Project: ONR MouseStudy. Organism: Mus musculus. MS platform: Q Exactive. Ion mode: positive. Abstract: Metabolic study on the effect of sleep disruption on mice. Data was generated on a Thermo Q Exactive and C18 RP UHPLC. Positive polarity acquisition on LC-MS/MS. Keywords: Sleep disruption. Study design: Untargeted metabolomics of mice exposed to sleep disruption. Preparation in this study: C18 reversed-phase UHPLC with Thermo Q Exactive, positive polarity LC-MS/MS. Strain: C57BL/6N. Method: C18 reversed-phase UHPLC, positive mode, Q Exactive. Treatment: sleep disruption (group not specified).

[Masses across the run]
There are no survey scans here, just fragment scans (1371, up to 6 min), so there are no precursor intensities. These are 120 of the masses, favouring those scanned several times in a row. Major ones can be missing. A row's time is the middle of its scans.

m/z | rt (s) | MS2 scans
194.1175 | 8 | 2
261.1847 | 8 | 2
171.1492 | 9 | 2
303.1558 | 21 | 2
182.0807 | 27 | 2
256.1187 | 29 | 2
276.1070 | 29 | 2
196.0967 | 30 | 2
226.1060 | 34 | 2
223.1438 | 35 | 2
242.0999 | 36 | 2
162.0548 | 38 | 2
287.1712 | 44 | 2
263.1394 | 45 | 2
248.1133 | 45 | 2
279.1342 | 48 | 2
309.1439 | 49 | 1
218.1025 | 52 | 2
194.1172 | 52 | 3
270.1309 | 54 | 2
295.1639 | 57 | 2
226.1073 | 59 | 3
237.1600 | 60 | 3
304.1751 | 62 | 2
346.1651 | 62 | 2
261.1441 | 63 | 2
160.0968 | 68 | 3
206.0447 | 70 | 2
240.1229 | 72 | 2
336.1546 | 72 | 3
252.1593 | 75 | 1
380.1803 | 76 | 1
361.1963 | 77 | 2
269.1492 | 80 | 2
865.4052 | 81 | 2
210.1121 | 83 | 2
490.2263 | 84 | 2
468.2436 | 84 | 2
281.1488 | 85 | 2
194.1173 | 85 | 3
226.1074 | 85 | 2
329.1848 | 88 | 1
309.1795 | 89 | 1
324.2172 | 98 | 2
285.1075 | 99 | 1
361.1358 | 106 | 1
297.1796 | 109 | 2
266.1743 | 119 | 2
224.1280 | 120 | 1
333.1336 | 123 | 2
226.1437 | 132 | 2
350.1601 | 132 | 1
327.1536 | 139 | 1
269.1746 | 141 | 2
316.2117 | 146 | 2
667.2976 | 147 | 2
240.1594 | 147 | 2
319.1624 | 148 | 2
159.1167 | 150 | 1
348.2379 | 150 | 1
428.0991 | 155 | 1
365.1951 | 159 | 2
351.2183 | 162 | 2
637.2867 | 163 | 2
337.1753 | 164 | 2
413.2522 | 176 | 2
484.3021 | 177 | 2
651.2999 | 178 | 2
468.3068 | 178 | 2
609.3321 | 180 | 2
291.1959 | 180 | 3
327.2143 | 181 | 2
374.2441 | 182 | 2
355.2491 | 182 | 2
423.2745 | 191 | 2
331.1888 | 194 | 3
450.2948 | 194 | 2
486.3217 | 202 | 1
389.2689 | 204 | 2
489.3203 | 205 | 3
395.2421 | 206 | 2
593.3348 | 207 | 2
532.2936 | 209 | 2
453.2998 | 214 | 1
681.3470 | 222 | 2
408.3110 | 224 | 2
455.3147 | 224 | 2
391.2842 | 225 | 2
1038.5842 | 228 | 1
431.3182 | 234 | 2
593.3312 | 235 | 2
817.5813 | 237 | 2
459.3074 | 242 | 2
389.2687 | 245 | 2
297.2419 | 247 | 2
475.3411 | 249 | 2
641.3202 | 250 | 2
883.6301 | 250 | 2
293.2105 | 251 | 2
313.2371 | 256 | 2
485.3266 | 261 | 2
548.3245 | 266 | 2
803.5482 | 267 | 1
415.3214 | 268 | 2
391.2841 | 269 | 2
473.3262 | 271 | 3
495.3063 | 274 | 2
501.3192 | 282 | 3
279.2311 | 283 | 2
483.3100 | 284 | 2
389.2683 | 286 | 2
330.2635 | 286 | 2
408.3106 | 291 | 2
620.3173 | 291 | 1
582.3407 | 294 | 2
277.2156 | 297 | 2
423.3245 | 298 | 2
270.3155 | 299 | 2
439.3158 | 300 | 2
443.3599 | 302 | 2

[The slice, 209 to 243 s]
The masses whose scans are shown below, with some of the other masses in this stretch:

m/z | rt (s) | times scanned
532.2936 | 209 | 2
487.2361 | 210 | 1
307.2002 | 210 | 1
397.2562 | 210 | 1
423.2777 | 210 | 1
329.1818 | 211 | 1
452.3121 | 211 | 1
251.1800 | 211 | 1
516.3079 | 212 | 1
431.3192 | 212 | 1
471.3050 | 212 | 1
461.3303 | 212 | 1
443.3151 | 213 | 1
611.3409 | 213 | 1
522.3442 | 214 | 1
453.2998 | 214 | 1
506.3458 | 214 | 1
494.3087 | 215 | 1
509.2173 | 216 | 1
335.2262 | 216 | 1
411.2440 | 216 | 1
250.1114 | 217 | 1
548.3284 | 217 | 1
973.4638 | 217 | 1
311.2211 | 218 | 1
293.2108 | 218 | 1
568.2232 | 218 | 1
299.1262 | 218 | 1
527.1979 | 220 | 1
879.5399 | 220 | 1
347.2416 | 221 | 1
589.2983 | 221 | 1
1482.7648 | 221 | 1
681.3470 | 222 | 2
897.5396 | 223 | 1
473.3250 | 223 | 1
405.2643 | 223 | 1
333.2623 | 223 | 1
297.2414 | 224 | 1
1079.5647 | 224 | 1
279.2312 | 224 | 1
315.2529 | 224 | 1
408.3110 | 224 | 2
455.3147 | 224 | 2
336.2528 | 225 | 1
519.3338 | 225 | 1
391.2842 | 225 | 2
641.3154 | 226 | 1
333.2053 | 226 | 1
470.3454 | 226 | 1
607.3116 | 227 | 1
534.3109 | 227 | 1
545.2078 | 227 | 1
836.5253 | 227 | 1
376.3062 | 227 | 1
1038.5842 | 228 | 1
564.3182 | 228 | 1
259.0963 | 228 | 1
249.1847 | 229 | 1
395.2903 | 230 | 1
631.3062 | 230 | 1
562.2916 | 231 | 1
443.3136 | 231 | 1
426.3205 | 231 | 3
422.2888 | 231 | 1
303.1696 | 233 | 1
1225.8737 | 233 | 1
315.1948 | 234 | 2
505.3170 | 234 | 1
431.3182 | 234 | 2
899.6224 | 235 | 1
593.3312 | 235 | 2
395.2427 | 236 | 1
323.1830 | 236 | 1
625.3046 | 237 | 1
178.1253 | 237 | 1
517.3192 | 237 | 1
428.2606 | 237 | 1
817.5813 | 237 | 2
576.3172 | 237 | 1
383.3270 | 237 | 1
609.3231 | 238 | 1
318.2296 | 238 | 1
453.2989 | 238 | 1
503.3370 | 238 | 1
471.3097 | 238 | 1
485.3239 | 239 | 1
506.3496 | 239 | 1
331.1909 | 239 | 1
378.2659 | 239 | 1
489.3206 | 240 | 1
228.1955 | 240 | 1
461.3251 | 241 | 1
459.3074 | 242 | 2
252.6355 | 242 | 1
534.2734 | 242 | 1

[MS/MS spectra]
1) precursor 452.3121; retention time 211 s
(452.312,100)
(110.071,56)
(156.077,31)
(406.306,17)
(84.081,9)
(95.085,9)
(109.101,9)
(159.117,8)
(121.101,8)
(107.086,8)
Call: Likely formula C24H41N3O5 ([M+H]+, ion C24H42N3O5+). Confidence 0.89.
Peaks:
  84.081 C5H10N+
  95.085 C7H11+
  107.086 C8H11+
  109.101 C8H13+
  110.071 C5H8N3+
  156.077 C6H10N3O2+
  159.117 C12H15+
  406.306 C23H40N3O3+ loss of CH2O2
  452.312 C24H42N3O5+ precursor
Structure candidates for C24H41N3O5 [M+H]+, most likely first:
  0.21 O=C(O)CCCCCCCCCCCCCCCCC(=O)NC(Cc1cnc[nH]1)C(=O)O (in silico)
  0.79 something else

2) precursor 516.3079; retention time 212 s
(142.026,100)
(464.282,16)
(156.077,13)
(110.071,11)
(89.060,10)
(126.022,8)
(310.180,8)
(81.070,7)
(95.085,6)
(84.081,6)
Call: Small ions: 95.085 C7H11+, 89.060 C4H9O2+, 84.081 C5H10N+, 81.070 C6H9+. No confident formula. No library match.

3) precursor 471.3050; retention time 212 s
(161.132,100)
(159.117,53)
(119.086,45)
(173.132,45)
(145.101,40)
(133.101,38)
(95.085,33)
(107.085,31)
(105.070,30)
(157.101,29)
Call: Ion C27H44NaO5+; neutral C27H44O5, RDBE 6; structure open.
Peaks:
  95.085 C7H11+
  105.070 C8H9+
  107.085 C8H11+
  119.086 C9H11+
  145.101 C11H13+
  157.101 C12H13+
  159.117 C12H15+
  161.132 C12H17+
  173.132 C13H17+

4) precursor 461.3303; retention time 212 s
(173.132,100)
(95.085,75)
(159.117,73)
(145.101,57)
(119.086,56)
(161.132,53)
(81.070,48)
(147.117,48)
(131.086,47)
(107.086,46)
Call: Small ions: 173.132 C13H17+, 161.132 C12H17+, 159.117 C12H15+, 147.117 C11H15+, 145.101 C11H13+, 131.086 C10H11+, 119.086 C9H11+, 107.086 C8H11+, 95.085 C7H11+, 81.070 C6H9+. No confident formula. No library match.

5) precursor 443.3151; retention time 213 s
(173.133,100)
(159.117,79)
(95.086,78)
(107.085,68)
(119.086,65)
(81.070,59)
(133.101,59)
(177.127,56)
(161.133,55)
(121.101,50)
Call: Formula only (level 4): ion C28H43O4+; adduct uncertain.
Peaks:
  81.070 C6H9+
  95.086 C7H11+
  107.085 C8H11+
  119.086 C9H11+
  159.117 C12H15+
  161.133 C12H17+
  173.133 C13H17+
  177.127 C12H17O+

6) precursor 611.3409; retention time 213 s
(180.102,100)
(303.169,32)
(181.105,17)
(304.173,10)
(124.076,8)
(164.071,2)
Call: Ion formula probably C33H47N4O7+. Confidence 0.88. Class: Tetrapyrroles and derivatives.
Peaks:
  124.076 C7H10NO+
  180.102 C10H14NO2+
  303.169 C17H23N2O3+

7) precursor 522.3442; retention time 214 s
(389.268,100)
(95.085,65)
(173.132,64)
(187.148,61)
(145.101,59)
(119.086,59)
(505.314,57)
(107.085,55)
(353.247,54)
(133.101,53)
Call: Ion formula probably C29H48NO7+. Confidence 0.50.
Peaks:
  95.085 C7H11+
  107.085 C8H11+
  119.086 C9H11+
  145.101 C11H13+
  173.132 C13H17+
  187.148 C14H19+
  389.268 C24H37O4+ loss of C5H11NO3
  505.314 C29H45O7+ loss of NH3

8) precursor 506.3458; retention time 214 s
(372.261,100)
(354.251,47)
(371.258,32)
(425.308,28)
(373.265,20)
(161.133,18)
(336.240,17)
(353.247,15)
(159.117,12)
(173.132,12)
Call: Ion formula probably C29H48NO6+. A better scan would help confirm this. Some main peaks are unassigned, so the spectrum may be mixed.

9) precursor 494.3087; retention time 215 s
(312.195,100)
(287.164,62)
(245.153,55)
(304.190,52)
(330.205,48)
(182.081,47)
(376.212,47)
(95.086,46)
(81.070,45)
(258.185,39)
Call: Likely formula C27H43NO7 ([M+H]+, ion C27H44NO7+). A better scan would help confirm this. Confidence 0.81.
Peaks:
  81.070 C6H9+
  95.086 C7H11+
  182.081 C9H12NO3+
  245.153 C16H21O2+
  258.185 C17H24NO+
  287.164 C18H23O3+
  304.190 C18H26NO3+ loss of C9H18O4
  312.195 C17H28O5+•
  330.205 C20H28NO3+ loss of C7H16O4
  376.212 C21H30NO5+ loss of C6H14O2

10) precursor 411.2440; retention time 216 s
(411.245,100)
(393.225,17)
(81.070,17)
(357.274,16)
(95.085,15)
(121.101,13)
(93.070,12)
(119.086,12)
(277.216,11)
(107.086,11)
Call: Small ions: 119.086 C9H11+, 107.086 C8H11+, 95.085 C7H11+, 93.070 C7H9+, 81.070 C6H9+. No confident formula. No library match.

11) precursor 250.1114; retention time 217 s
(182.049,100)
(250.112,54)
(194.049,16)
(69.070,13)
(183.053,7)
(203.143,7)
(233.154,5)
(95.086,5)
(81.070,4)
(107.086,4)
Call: [M+H]+ of C11H15N5S; best candidate, uncertain: N-(3-methylbut-2-enyl)-2-methylsulfanyl-7H-purin-6-amine, CSc1nc(NCC=C(C)C)c2[nH]cnc2n1. Confidence 0.58.
Peaks:
  69.070 C5H9+ loss of C6H7N5S
  81.070 C6H9+ loss of C5H7N5S
  95.086 C7H11+ loss of C4H5N5S
  182.049 C6H8N5S+ loss of C5H8
  194.049 C7H8N5S+ loss of C4H8
  250.112 C11H16N5S+ precursor
Structure candidates for C11H15N5S [M+H]+, most likely first:
  0.58 N-(3-methylbut-2-enyl)-2-methylsulfanyl-7H-purin-6-amine, CSc1nc(NCC=C(C)C)c2[nH]cnc2n1
  0.42 something else

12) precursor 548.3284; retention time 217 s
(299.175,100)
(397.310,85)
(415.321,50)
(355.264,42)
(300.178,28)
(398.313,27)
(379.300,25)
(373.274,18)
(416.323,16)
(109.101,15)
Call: Small ions: 109.101 C8H13+. No confident formula. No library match.

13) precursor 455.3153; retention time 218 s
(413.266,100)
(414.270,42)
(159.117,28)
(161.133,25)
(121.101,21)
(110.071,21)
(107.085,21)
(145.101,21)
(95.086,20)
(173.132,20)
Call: Ion formula probably C29H43O4+. A better scan would help confirm this. Confidence 0.80.
Peaks:
  95.086 C7H11+
  107.085 C8H11+
  145.101 C11H13+
  159.117 C12H15+
  161.133 C12H17+
  173.132 C13H17+
  413.266 C26H37O4+ loss of C3H6

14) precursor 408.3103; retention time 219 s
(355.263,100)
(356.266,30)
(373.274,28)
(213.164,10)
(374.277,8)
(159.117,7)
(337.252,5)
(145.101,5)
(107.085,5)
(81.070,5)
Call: Tentatively 7alpha-hydroxy-3-oxo-5beta-cholan-24-oate, CC(CCC(=O)O)C1CCC2C3C(O)CC4CC(=O)CCC4(C)C3CCC12C or a related isomer (C24H38O4, [M+NH4]+). Confidence 0.69. Class: Steroids and steroid derivatives.
Peaks:
  81.070 C6H9+
  107.085 C8H11+
  145.101 C11H13+
  159.117 C12H15+
  213.164 C16H21+
  337.252 C24H33O+
  355.263 C24H35O2+ loss of 2 H2O + NH3
  373.274 C24H37O3+ loss of H2O + NH3

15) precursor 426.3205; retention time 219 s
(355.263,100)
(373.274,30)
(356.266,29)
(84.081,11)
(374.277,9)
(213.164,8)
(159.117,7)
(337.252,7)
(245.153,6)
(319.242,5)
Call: Composition C24H44NO5+; not identified further. Confidence 1.00. Class: Steroids and steroid derivatives.
Peaks:
  159.117 C12H15+
  213.164 C16H21+
  337.252 C24H33O+
  355.263 C24H35O2+
  373.274 C24H37O3+ loss of 2 H2O + NH3

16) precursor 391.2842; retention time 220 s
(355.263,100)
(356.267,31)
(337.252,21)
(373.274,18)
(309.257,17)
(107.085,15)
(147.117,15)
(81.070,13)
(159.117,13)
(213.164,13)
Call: Elutes with scan 14, and the two masses fit one molecule, C24H38O4, as [M+NH4]+ there and [M+H]+ here. Without that clue: [M+H]+ of C24H38O4; probably 12-Ketolithocholic acid, CC(CCC(=O)O)C1CCC2C3CCC4CC(O)CCC4(C)C3CC(=O)C12C or a near isomer. Confidence 0.81. Class: Steroids and steroid derivatives.
Peaks:
  81.070 C6H9+
  107.085 C8H11+
  147.117 C11H15+
  159.117 C12H15+
  213.164 C16H21+ loss of C8H18O4
  309.257 C23H33+
  337.252 C24H33O+ loss of 3 H2O
  355.263 C24H35O2+ loss of 2 H2O
  373.274 C24H37O3+ loss of H2O
Structure candidates for C24H38O4 [M+H]+, most likely first:
  0.29 12-Ketolithocholic acid, CC(CCC(=O)O)C1CCC2C3CCC4CC(O)CCC4(C)C3CC(=O)C12C
  0.07 CC(CCC(=O)O)C1CCC2C3CCC4CCCCC4(C)C3C(=O)C(O)C12C
  0.04 3beta-Hydroxy-11-oxo-5beta-cholan-24-oic Acid, CC(CCC(=O)O)C1CCC2C3CCC4CC(O)CCC4(C)C3C(=O)CC12C
  0.04 3a,7k-chenodeoxy-cholic-acid, CC(CCC(=O)O)C1CCC2C3C(=O)CC4CC(O)CCC4(C)C3CCC12C
  0.04 7beta-Hydroxy-12-oxo-5beta-cholan-24-oic Acid, CC(CCC(=O)O)C1CCC2C3C(O)CC4CCCCC4(C)C3CC(=O)C12C
  0.52 something else

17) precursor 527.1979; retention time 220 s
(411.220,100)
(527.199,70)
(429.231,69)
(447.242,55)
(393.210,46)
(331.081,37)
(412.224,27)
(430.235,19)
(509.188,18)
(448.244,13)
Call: Losses from the precursor: H2O to 509.188, SO3 to 447.242. No confident formula. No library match.

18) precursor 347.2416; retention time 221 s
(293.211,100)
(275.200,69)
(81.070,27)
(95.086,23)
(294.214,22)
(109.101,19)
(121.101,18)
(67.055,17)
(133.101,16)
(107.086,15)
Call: Likely formula C18H34O6 ([M+H]+, ion C18H35O6+). Confidence 1.00. Class: Fatty Acyls.
Peaks:
  67.055 C5H7+
  81.070 C6H9+
  95.086 C7H11+
  107.086 C8H11+
  109.101 C8H13+
  275.200 C18H27O2+
  293.211 C18H29O3+ loss of 3 H2O

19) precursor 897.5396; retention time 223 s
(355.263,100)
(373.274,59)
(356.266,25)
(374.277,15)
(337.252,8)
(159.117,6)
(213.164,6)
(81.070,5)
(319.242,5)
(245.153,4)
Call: Ion formula probably C48H78N2NaO12+. This ion alone may not settle the call. Confidence 0.56.
Peaks:
  81.070 C6H9+
  159.117 C12H15+
  213.164 C16H21+
  245.153 C16H21O2+
  319.242 C24H31+
  355.263 C24H35O2+
  373.274 C24H37O3+

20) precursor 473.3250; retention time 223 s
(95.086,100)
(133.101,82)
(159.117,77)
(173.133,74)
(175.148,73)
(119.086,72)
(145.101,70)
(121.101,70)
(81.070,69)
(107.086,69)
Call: Small ions: 173.133 C13H17+, 159.117 C12H15+, 145.101 C11H13+, 119.086 C9H11+, 107.086 C8H11+, 95.086 C7H11+, 81.070 C6H9+. No confident formula. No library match.

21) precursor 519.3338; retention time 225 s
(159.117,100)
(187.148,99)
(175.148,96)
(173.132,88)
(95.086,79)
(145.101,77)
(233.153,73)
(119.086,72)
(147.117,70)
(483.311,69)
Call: Ion formula probably C30H47O7+. Confidence 0.88.
Peaks:
  95.086 C7H11+
  119.086 C9H11+
  145.101 C11H13+
  147.117 C11H15+
  159.117 C12H15+
  173.132 C13H17+
  175.148 C13H19+
  187.148 C14H19+
  233.153 C15H21O2+
  483.311 C30H43O5+ loss of 2 H2O

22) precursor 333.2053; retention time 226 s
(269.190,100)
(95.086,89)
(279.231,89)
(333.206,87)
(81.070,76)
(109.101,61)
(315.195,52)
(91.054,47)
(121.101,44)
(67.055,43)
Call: Likely formula C20H28O4 ([M+H]+, ion C20H29O4+). Confidence 0.76.
Peaks:
  67.055 C5H7+
  81.070 C6H9+
  91.054 C7H7+
  95.086 C7H11+
  109.101 C8H13+
  269.190 C19H25O+ loss of CH2O2 + H2O
  315.195 C20H27O3+ loss of H2O
  333.206 C20H29O4+ precursor
Structure candidates for C20H28O4 [M+H]+, most likely first:
  0.09 Gibberellin A12, C=C1CC23CC1CCC2C1(C)CCCC(C)(C(=O)O)C1C3C(=O)O
  0.03 pinusolidic acid, C=C1CCC2C(C)(C(=O)O)CCCC2(C)C1CCC1=CCOC1=O
  0.88 something else

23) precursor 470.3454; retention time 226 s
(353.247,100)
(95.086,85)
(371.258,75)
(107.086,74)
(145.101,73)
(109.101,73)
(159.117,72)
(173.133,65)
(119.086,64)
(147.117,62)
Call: Ion formula probably C26H48NO6+. Confidence 0.59.
Peaks:
  95.086 C7H11+
  107.086 C8H11+
  109.101 C8H13+
  119.086 C9H11+
  145.101 C11H13+
  147.117 C11H15+
  159.117 C12H15+
  173.133 C13H17+
  353.247 C24H33O2+
  371.258 C24H35O3+

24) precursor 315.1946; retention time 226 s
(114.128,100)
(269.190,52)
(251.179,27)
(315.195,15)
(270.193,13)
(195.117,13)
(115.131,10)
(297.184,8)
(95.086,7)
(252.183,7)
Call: Composition C20H27O3+; not identified further. Some main peaks are unassigned, so the spectrum may be mixed.

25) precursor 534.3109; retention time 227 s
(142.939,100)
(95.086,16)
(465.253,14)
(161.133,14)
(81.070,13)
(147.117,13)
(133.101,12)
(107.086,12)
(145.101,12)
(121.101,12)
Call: Small ions: 161.133 C12H17+, 147.117 C11H15+, 145.101 C11H13+, 107.086 C8H11+, 95.086 C7H11+, 81.070 C6H9+. No confident formula. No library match.

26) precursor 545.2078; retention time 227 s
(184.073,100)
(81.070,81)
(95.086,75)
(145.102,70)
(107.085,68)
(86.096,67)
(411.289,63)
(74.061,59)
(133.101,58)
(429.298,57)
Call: Small ions: 145.102 C11H13+, 107.085 C8H11+, 95.086 C7H11+, 86.096 C5H12N+, 81.070 C6H9+, 74.061 C3H8NO+. Tentative formulas, best first: C34H29N2O5+ 0.35. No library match.

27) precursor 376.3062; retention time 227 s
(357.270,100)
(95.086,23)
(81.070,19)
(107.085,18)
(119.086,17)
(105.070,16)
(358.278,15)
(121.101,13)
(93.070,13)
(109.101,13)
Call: Ion formula probably C20H42NO5+. A better scan would help confirm this. Confidence 0.74.
Peaks:
  81.070 C6H9+
  93.070 C7H9+
  95.086 C7H11+
  105.070 C8H9+
  107.085 C8H11+
  109.101 C8H13+
  119.086 C9H11+

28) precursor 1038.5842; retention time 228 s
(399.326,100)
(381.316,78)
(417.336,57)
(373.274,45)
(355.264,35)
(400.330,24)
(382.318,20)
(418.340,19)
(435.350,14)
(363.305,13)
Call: Ion formula probably C50H88NO21+. Confidence 0.53.
Peaks:
  355.264 C24H35O2+
  363.305 C27H39+
  373.274 C24H37O3+
  381.316 C27H41O+
  399.326 C27H43O2+
  417.336 C27H45O3+
  435.350 C30H45NO+•

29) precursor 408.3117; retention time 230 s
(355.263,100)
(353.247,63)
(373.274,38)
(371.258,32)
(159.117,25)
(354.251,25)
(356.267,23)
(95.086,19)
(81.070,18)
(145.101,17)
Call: Elutes with scan 16, and together they fit one molecule, C24H38O4, as [M+H]+ there and [M+NH4]+ here. Going by this scan only: Tentatively 7alpha-hydroxy-3-oxo-5beta-cholan-24-oate, CC(CCC(=O)O)C1CCC2C3C(O)CC4CC(=O)CCC4(C)C3CCC12C or a related isomer (C24H38O4, [M+NH4]+). Confidence 0.62. Class: Steroids and steroid derivatives. A better scan would help confirm this.
Peaks:
  81.070 C6H9+
  95.086 C7H11+
  145.101 C11H13+
  159.117 C12H15+
  355.263 C24H35O2+ loss of 2 H2O + NH3
  373.274 C24H37O3+ loss of H2O + NH3

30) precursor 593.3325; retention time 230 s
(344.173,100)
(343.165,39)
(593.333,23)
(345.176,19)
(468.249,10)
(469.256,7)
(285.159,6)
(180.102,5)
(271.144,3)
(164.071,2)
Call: Likely formula C33H44N4O6 ([M+H]+, ion C33H45N4O6+). Confidence 0.74. Class: Tetrapyrroles and derivatives.
Peaks:
  180.102 C10H14NO2+
  285.159 C17H21N2O2+
  343.165 C19H23N2O4+
  344.173 C19H24N2O4+•
  468.249 C26H34N3O5+ loss of C7H11NO
  469.256 C28H37O6+ loss of C5H8N4
  593.333 C33H45N4O6+ precursor
Structure candidates for C33H44N4O6 [M+H]+, most likely first:
  0.16 CCC1=C(C)C(Cc2[nH]c(C=C3N=C(CC4NC(=O)C(C)C4CC)C(C)=C3CCC(=O)O)c(CCC(=O)O)c2C)NC1=O (in silico)
  0.84 something else

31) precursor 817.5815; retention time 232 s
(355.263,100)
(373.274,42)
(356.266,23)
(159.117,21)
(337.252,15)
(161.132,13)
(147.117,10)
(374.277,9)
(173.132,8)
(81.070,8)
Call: Composition C48H81O10+; not identified further. Confidence 1.00. Class: Steroids and steroid derivatives.
Peaks:
  81.070 C6H9+
  147.117 C11H15+
  159.117 C12H15+
  161.132 C12H17+
  173.132 C13H17+
  337.252 C24H33O+
  355.263 C24H35O2+
  373.274 C24H37O3+

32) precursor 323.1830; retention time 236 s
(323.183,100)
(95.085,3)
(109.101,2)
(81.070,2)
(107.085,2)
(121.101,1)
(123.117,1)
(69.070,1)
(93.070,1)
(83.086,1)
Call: Small ions: 123.117 C9H15+, 109.101 C8H13+, 107.085 C8H11+, 95.085 C7H11+, 93.070 C7H9+, 83.086 C6H11+, 81.070 C6H9+, 69.070 C5H9+. Tentative formulas, best first: C18H27O5+ 0.29. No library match.

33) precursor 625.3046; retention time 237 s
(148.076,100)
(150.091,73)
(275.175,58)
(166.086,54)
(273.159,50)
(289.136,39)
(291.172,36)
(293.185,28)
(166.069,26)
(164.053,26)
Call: Likely formula C33H44N4O6S ([M+H]+, ion C33H45N4O6S+). Confidence 0.76. Class: Tetrapyrroles and derivatives.
Peaks:
  148.076 C9H10NO+
  150.091 C9H12NO+
  164.053 C9H10NS+
  166.069 C9H12NS+
  166.086 C9H12NO2+
  273.159 C16H21N2O2+
  275.175 C16H23N2O2+
  289.136 C16H21N2OS+
  291.172 C16H23N2O3+
  293.185 C16H25N2O3+

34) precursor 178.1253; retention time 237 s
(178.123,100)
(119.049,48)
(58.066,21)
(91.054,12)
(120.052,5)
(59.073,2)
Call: Likely formula C11H15NO ([M+H]+, ion C11H16NO+). Confidence 0.90.
Peaks:
  58.066 C3H8N+ loss of C8H8O
  91.054 C7H7+ loss of C4H9NO
  119.049 C8H7O+ loss of C3H9N
  178.123 C11H16NO+ precursor

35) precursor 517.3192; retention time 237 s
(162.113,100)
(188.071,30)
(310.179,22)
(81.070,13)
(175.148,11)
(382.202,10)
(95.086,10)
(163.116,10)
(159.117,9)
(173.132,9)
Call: Ion formula probably C30H45O7+. A better scan would help confirm this. Some main peaks are unassigned, so the spectrum may be mixed.

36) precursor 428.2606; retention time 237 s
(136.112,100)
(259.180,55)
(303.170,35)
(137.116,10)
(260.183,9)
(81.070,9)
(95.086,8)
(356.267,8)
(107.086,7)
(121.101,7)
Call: Small ions: 136.112 C9H14N+, 107.086 C8H11+, 95.086 C7H11+, 81.070 C6H9+. No confident formula. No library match.

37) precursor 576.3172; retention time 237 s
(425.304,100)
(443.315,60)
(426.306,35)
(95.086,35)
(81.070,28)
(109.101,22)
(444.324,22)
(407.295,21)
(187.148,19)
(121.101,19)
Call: Small ions: 109.101 C8H13+, 95.086 C7H11+, 81.070 C6H9+. Tentative formulas, best first: C31H46NO9+ 0.31. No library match.

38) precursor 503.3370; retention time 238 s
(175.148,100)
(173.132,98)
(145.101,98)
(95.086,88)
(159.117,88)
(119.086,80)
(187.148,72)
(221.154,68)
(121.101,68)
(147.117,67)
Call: Tentative: ilexgeninA (C30H46O6, [M+H]+), CC1CCC2(C(=O)O)CCC3(C)C(=CCC4C5(C)CCC(O)C(C)(C(=O)O)C5CCC43C)C2C1(C)O, or a close isomer. Belongs to Lipids and lipid-like molecules > Prenol lipids.
Peaks:
  95.086 C7H11+
  119.086 C9H11+
  145.101 C11H13+
  147.117 C11H15+
  159.117 C12H15+
  173.132 C13H17+
  175.148 C13H19+
  187.148 C14H19+
  221.154 C14H21O2+

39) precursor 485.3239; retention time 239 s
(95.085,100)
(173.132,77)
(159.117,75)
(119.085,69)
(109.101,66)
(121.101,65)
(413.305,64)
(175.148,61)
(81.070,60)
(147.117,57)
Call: Elutes with scan 38, and the two masses fit one molecule, C30H46O6, as [M+H]+ there and [M+H-H2O]+ here. The ion is then C30H45O5+.
Peaks:
  81.070 C6H9+
  95.085 C7H11+
  109.101 C8H13+
  119.085 C9H11+
  147.117 C11H15+
  159.117 C12H15+
  173.132 C13H17+
  175.148 C13H19+
  413.305 C27H41O3+ loss of C3H4O2

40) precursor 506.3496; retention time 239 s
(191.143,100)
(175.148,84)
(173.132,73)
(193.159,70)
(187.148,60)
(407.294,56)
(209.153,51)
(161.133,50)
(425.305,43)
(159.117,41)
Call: Likely formula C29H44O6 ([M+NH4]+, ion C29H48NO6+). A better scan would help confirm this. Confidence 0.75.
Peaks:
  159.117 C12H15+
  161.133 C12H17+
  173.132 C13H17+
  175.148 C13H19+
  187.148 C14H19+
  191.143 C13H19O+
  193.159 C13H21O+
  209.153 C13H21O2+
  407.294 C28H39O2+
  425.305 C28H41O3+

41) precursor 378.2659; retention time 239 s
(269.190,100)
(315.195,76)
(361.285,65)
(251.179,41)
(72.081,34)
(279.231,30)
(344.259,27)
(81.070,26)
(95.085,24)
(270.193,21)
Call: Small ions: 95.085 C7H11+, 81.070 C6H9+, 72.081 C4H10N+. No confident formula. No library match.

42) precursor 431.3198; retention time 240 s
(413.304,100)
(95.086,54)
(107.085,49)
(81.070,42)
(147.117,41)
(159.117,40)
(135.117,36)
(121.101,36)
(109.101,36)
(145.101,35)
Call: Small ions: 159.117 C12H15+, 147.117 C11H15+, 145.101 C11H13+, 135.117 C10H15+, 109.101 C8H13+, 107.085 C8H11+, 95.086 C7H11+, 81.070 C6H9+. No confident formula. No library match.

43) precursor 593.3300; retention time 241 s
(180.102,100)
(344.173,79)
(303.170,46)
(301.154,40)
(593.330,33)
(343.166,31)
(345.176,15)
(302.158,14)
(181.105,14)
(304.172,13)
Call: [M+H]+ of C33H44N4O6; best candidate, uncertain: Urobilinogen, CCC1=C(C)C(Cc2[nH]c(Cc3[nH]c(CC4NC(=O)C(C)=C4CC)c(C)c3CCC(=O)O)c(CCC(=O)O)c2C)NC1=O. Confidence 0.59. Class: Tetrapyrroles and derivatives.
Peaks:
  180.102 C10H14NO2+
  301.154 C17H21N2O3+
  303.170 C17H23N2O3+
  343.166 C19H23N2O4+
  344.173 C19H24N2O4+•
  593.330 C33H45N4O6+ precursor
Structure candidates for C33H44N4O6 [M+H]+, most likely first:
  0.59 Urobilinogen, CCC1=C(C)C(Cc2[nH]c(Cc3[nH]c(CC4NC(=O)C(C)=C4CC)c(C)c3CCC(=O)O)c(CCC(=O)O)c2C)NC1=O
  0.06 CCC1=C(C)C(Cc2[nH]c(Cc3[nH]c(CC4NC(=O)C(CC)=C4C)c(C)c3CCC(=O)O)c(CCC(=O)O)c2C)NC1=O
  0.35 something else

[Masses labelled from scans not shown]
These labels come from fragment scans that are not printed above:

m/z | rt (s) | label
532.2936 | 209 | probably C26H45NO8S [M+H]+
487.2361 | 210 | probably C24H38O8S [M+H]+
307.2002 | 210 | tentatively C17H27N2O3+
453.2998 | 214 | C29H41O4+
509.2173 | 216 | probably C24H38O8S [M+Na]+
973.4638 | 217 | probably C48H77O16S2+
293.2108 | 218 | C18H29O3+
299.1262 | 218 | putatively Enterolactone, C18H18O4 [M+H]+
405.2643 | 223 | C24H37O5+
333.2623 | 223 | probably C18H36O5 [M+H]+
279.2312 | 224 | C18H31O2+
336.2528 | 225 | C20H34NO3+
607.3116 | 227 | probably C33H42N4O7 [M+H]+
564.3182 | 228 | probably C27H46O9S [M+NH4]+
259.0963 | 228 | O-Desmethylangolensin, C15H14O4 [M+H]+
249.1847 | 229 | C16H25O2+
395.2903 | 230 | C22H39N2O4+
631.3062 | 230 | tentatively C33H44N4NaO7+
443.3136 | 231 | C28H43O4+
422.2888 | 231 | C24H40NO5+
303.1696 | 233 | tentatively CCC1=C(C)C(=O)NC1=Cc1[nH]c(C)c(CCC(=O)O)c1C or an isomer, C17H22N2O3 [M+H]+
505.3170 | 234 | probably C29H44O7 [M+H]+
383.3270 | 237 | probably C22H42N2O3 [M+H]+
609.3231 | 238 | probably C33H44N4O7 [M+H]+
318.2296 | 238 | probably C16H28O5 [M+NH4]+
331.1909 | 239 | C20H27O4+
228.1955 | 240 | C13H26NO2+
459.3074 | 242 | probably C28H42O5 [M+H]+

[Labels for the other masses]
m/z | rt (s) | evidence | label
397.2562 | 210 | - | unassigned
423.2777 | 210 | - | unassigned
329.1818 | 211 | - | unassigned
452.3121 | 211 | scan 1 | probably C24H41N3O5 [M+H]+
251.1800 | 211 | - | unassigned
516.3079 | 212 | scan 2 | unassigned
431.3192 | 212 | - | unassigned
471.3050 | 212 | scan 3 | C27H44NaO5+
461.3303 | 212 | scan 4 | unassigned
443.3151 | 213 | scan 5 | C28H43O4+
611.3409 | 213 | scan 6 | tentatively C33H47N4O7+
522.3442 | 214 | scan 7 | tentatively C29H48NO7+
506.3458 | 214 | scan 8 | tentatively C29H48NO6+ (the spectrum may be mixed)
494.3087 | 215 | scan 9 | probably C27H43NO7 [M+H]+
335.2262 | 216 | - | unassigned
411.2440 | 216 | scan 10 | unassigned
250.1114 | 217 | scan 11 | tentatively N-(3-methylbut-2-enyl)-2-methylsulfanyl-7H-purin-6-amine, C11H15N5S [M+H]+
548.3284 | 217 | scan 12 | unassigned
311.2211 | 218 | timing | probably [M+H-2H2O]+ of the molecule that gives 347.2416 (C18H34O6)
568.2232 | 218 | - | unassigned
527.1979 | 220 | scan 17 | unassigned
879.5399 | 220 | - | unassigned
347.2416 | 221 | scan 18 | probably C18H34O6 [M+H]+
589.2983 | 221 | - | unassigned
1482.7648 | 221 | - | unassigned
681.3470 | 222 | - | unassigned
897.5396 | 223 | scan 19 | tentatively C48H78N2NaO12+
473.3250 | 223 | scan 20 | unassigned
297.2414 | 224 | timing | probably [M+H-2H2O]+ of the molecule that gives 333.2623 (C18H36O5)
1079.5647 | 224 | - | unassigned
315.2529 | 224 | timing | probably [M+H-H2O]+ of the molecule that gives 333.2623 (C18H36O5)
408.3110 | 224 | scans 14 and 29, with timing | tentatively 7alpha-hydroxy-3-oxo-5beta-cholan-24-oate or an isomer, C24H38O4 [M+NH4]+, though it may just be [M+NH4]+ of the molecule that gives 391.2842 (likely 12-Ketolithocholic acid or an isomer)
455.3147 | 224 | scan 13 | tentatively C29H43O4+
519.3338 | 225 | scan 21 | tentatively C30H47O7+
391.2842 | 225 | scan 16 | likely 12-Ketolithocholic acid or an isomer, C24H38O4 [M+H]+
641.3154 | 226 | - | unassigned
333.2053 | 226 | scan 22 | probably C20H28O4 [M+H]+
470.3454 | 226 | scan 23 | tentatively C26H48NO6+
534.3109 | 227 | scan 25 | unassigned
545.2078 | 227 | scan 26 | unassigned
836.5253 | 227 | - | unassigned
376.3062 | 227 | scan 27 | tentatively C20H42NO5+
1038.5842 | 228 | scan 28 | tentatively C50H88NO21+
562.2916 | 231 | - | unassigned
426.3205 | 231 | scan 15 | C24H44NO5+
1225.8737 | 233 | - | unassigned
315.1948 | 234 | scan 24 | probably C20H27O3+ (the spectrum may be mixed)
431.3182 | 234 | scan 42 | unassigned
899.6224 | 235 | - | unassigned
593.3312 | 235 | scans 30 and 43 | tentatively Urobilinogen, C33H44N4O6 [M+H]+
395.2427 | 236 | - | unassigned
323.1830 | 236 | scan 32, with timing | probably [M+Na]+ of the molecule that gives 318.2296 (C16H28O5)
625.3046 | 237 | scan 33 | probably C33H44N4O6S [M+H]+
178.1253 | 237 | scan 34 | probably C11H15NO [M+H]+
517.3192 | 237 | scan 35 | tentatively C30H45O7+ (the spectrum may be mixed)
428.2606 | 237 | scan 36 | unassigned
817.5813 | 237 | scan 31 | C48H81O10+
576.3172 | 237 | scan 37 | unassigned
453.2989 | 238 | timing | probably [M+H-2H2O]+ of the molecule that gives 506.3496 (C29H44O6)
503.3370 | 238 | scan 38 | tentatively ilexgeninA or an isomer, C30H46O6 [M+H]+
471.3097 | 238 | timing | probably [M+H-H2O]+ of the molecule that gives 506.3496 (C29H44O6)
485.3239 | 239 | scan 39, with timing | probably [M+H-H2O]+ of the molecule that gives 503.3370 (tentatively ilexgeninA or an isomer)
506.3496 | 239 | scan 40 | probably C29H44O6 [M+NH4]+
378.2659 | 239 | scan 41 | unassigned
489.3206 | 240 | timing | probably [M+H]+ of the molecule that gives 506.3496 (C29H44O6)
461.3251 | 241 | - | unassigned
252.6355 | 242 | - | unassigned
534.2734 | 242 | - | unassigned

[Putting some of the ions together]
- At 221 s, 2 masses probably come from one molecule, C18H34O6: 347.2416 [M+H]+ and 311.2211 [M+H-2H2O]+.
- At 223 s, 3 masses probably come from one molecule, C18H36O5: 333.2623 [M+H]+, 315.2529 [M+H-H2O]+ and 297.2414 [M+H-2H2O]+.
- At 238 s, 2 masses probably come from one molecule, C16H28O5: 318.2296 [M+NH4]+ and 323.1830 [M+Na]+.
- At 238 s, 2 masses probably come from one molecule, tentatively ilexgeninA or an isomer (C30H46O6): 503.3370 [M+H]+ and 485.3239 [M+H-H2O]+.
- At 239 s, 4 masses probably come from one molecule, C29H44O6: 506.3496 [M+NH4]+, 489.3206 [M+H]+, 471.3097 [M+H-H2O]+ and 453.2989 [M+H-2H2O]+.